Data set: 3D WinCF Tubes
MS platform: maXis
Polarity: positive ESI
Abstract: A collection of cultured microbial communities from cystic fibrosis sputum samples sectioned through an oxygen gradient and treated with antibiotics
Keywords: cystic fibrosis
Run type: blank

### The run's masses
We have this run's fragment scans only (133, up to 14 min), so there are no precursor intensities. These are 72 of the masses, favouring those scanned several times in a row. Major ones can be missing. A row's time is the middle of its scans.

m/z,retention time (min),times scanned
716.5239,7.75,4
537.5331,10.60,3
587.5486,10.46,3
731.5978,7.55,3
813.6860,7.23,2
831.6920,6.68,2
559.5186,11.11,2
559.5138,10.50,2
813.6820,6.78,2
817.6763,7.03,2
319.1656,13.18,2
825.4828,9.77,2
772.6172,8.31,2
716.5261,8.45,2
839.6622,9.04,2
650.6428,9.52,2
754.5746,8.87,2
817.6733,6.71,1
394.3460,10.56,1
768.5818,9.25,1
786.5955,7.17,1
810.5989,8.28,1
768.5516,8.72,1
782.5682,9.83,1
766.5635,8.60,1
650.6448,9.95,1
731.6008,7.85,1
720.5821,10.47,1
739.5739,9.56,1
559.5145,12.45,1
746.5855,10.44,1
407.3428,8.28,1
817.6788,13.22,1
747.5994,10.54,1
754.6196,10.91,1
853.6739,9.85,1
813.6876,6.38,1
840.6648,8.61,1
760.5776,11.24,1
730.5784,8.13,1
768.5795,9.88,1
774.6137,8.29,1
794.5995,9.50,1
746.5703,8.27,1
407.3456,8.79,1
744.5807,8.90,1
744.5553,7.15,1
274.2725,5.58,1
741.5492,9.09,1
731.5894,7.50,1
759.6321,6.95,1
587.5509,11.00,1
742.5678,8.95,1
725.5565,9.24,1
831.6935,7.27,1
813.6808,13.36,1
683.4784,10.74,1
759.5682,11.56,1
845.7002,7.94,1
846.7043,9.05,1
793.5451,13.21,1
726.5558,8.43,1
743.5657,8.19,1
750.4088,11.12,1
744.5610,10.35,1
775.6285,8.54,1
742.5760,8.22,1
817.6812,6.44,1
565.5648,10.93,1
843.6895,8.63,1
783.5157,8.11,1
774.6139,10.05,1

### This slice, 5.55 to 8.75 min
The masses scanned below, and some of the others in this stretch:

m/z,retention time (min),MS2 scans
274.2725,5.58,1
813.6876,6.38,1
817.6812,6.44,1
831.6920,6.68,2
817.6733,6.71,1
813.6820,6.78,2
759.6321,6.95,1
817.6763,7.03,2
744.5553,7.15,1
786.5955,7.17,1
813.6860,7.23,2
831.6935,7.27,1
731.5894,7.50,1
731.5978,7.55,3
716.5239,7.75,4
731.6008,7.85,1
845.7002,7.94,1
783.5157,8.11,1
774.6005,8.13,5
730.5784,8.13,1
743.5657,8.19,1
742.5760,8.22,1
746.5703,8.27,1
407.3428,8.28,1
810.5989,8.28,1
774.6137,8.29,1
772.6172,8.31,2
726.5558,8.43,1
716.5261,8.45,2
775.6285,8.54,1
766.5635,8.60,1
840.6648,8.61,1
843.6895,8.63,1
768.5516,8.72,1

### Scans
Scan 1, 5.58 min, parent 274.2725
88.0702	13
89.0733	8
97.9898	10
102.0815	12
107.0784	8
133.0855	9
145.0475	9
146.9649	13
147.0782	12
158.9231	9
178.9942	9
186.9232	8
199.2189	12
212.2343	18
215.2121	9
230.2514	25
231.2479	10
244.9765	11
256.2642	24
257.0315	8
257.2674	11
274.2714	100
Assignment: The ion is C16H36NO2+. This scan alone may not settle the call. Much of the strong signal is not assigned to this ion.

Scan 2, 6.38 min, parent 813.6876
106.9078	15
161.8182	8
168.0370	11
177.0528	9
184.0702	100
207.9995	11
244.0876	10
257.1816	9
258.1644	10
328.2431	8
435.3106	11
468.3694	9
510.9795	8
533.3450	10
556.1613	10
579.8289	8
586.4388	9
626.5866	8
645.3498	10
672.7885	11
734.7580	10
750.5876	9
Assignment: Tentative composition C47H94N2O6P+.

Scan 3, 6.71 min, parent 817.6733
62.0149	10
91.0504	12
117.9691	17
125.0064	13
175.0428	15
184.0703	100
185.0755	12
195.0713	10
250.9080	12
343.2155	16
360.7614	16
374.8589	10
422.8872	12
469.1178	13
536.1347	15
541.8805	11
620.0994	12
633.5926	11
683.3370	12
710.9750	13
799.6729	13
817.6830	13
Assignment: Tentative composition C46H94N2O7P+. This scan alone may not settle the call.

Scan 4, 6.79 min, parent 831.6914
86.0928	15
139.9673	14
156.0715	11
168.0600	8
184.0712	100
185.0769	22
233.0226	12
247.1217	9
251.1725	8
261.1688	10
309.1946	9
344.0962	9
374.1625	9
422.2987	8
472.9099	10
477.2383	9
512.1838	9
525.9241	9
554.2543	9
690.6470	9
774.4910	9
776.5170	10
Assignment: Tentative composition C47H96N2O7P+.
Assigned peaks: 690.6470 C41H89NO4P+

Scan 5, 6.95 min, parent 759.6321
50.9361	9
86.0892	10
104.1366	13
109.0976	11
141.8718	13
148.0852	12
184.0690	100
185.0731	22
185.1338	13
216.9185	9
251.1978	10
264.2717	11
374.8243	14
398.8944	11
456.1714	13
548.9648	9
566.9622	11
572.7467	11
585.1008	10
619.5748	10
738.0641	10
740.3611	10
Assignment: Tentative composition C43H88N2O6P+. This scan alone may not settle the call.

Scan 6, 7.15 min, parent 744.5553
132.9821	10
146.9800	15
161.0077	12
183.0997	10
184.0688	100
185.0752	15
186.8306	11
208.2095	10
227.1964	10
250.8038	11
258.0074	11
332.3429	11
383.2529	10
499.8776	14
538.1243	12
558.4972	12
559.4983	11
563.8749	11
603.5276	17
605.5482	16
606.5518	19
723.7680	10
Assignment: Tentative composition C41H79NO8P+.

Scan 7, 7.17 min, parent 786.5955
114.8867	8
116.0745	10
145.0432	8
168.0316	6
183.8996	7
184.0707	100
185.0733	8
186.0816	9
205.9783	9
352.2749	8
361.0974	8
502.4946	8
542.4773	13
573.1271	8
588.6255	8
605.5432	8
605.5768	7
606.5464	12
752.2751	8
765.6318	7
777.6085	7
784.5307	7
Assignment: Tentative composition C44H85NO8P+.

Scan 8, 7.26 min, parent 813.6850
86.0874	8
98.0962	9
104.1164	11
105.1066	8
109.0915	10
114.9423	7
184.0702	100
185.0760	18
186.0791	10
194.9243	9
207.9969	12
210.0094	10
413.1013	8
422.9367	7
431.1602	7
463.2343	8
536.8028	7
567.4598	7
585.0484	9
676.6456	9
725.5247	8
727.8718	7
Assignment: Tentative composition C47H94N2O6P+.

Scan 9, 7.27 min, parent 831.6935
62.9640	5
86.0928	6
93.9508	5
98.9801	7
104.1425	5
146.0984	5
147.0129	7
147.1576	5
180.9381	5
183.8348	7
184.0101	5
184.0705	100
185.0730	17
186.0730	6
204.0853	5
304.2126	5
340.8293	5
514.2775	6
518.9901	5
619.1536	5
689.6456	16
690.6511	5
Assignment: Tentative composition C47H96N2O7P+.

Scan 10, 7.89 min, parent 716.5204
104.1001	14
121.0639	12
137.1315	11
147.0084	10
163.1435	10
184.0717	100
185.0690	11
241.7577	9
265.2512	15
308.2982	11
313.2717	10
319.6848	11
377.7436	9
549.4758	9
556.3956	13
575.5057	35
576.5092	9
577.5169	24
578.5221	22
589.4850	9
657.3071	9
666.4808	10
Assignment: Tentative composition C39H75NO8P+. Estimated probability 0.74. Class: Glycerophospholipids.
Assigned peaks: 121.0639 C8H9O+; 137.1315 C10H17+; 265.2512 C18H33O+; 313.2717 C19H37O3+; 556.3956 C27H59NO8P+; 575.5057 C37H67O4+; 577.5169 C37H69O4+; 589.4850 C37H65O5+; 666.4808 C38H69NO6P+

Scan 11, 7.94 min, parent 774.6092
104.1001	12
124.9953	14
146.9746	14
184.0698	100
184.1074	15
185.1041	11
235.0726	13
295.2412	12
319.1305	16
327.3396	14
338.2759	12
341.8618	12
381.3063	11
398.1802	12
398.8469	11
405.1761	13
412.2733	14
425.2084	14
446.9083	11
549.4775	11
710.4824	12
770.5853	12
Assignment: Tentative composition C42H85N3O7P+. This ion alone may not settle the call. Estimated probability 0.51.
Assigned peaks: 184.1074 C8H14N3O2+; 185.1041 C5H18N2O3P+

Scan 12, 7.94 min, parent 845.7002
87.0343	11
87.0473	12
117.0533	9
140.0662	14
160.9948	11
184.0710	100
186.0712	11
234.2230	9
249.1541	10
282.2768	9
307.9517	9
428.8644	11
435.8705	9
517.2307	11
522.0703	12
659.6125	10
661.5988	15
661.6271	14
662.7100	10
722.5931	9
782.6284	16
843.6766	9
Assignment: A weak lead: PC O-40:3, C48H92NO7P, [M+NH4]+. The selected precursor is its M+2 isotope peak. Estimated probability 0.50.

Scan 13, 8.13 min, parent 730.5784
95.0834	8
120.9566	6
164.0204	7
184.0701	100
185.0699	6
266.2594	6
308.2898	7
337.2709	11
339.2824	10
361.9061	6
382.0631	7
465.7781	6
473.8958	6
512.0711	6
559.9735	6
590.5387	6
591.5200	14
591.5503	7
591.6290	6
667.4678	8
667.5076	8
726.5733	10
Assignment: Tentative composition C41H81NO7P+. This scan alone may not settle the call.

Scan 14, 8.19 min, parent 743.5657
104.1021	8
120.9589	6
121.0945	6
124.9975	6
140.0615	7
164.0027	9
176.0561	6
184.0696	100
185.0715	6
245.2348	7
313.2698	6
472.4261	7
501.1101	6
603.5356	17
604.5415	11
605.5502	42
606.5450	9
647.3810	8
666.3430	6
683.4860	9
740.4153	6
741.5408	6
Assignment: Tentative composition C41H80N2O7P+.

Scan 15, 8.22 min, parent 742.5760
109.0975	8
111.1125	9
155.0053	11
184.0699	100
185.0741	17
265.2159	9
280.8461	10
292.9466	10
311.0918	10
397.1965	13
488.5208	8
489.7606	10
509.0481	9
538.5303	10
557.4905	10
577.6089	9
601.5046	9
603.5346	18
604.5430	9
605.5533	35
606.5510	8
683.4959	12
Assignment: Tentative composition C42H81NO7P+.

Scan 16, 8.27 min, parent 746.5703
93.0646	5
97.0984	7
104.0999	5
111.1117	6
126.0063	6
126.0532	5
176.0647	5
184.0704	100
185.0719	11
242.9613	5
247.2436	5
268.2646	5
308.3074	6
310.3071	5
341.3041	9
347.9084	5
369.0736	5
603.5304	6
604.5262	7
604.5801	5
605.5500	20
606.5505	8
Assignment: The ion is C41H81NO8P+.

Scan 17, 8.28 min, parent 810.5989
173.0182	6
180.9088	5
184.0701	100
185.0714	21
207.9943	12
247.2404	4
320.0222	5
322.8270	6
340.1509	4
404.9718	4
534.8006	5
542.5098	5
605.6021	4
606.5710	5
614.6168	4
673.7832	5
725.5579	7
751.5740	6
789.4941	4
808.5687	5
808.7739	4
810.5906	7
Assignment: Tentative composition C46H85NO8P+.

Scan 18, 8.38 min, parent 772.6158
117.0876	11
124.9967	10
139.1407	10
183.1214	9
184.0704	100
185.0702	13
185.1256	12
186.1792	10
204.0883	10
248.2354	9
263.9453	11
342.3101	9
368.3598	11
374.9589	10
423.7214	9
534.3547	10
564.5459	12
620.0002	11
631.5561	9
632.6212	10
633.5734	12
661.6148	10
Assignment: Tentative composition C44H87NO7P+. This scan alone may not settle the call.

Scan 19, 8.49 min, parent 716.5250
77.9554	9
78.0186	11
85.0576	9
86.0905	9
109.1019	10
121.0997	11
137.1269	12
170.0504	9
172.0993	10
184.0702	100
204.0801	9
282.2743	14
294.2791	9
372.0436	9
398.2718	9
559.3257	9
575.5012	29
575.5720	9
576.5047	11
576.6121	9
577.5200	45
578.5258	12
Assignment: Tentative composition C39H75NO8P+.

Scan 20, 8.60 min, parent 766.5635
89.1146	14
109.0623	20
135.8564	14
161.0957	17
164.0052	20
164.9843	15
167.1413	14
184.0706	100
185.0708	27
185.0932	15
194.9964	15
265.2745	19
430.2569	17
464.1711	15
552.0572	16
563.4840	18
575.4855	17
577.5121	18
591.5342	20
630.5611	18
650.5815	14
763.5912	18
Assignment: Tentative composition C40H81NO10P+. This scan alone may not settle the call. Estimated probability 0.74.
Assigned peaks: 161.0957 C11H13O+; 167.1413 C11H19O+; 185.0932 C6H18O4P+; 430.2569 C18H41NO8P+; 563.4840 C32H67O7+; 575.4855 C33H67O7+; 591.5342 C38H71O4+; 650.5815 C37H81NO5P+

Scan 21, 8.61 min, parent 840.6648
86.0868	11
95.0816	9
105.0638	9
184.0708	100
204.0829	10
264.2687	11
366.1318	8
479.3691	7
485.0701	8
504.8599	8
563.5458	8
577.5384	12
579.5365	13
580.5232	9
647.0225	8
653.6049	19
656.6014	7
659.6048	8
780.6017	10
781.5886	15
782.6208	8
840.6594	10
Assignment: A weak lead: PC O-40:5, C48H88NO7P, [M+NH4]+. The selected precursor is its M+1 isotope peak. Estimated probability 0.55.

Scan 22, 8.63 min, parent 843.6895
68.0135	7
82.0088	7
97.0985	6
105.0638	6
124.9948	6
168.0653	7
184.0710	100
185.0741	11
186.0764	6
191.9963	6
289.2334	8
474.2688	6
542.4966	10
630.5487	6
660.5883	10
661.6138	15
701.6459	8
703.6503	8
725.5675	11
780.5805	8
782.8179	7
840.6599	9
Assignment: Tentative composition C48H96N2O7P+. This scan alone may not settle the call. Estimated probability 0.72.
Assigned peaks: 68.0135 C3H2NO+; 168.0653 C8H10NO3+; 660.5883 C42H78NO4+

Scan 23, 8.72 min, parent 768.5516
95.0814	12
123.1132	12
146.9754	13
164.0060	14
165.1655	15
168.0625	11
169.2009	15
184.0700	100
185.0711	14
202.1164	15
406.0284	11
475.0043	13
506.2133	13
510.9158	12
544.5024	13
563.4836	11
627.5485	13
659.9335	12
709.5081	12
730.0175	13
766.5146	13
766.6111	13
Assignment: Tentative composition C43H79NO8P+.

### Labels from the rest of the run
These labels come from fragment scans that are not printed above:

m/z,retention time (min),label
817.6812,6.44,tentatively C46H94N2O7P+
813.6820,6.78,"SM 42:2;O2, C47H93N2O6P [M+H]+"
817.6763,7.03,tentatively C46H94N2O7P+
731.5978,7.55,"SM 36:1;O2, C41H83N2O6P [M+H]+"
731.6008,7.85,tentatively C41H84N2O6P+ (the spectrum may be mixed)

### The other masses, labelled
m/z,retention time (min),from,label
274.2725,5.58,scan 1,probably C16H36NO2+ (the spectrum may be mixed)
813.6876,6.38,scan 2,tentatively C47H94N2O6P+
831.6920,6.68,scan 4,tentatively C47H96N2O7P+
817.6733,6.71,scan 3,tentatively C46H94N2O7P+
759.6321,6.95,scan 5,tentatively C43H88N2O6P+
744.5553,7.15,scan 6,tentatively C41H79NO8P+
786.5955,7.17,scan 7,tentatively C44H85NO8P+
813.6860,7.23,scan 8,tentatively C47H94N2O6P+
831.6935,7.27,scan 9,tentatively C47H96N2O7P+
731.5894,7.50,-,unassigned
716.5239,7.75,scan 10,tentatively C39H75NO8P+
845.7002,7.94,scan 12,perhaps an isotope peak of C48H96N2O7P+
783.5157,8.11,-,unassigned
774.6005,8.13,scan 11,tentatively C42H85N3O7P+
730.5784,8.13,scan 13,tentatively C41H81NO7P+
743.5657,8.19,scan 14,tentatively C41H80N2O7P+
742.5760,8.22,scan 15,tentatively C42H81NO7P+
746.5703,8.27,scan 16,probably C41H81NO8P+
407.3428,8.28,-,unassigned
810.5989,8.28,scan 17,tentatively C46H85NO8P+
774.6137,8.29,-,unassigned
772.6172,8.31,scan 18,tentatively C44H87NO7P+
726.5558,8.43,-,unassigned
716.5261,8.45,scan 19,tentatively C39H75NO8P+
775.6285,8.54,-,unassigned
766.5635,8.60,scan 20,tentatively C40H81NO10P+
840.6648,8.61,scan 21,perhaps an isotope peak of C48H92N2O7P+
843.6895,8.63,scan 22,tentatively C48H96N2O7P+
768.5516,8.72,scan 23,tentatively C43H79NO8P+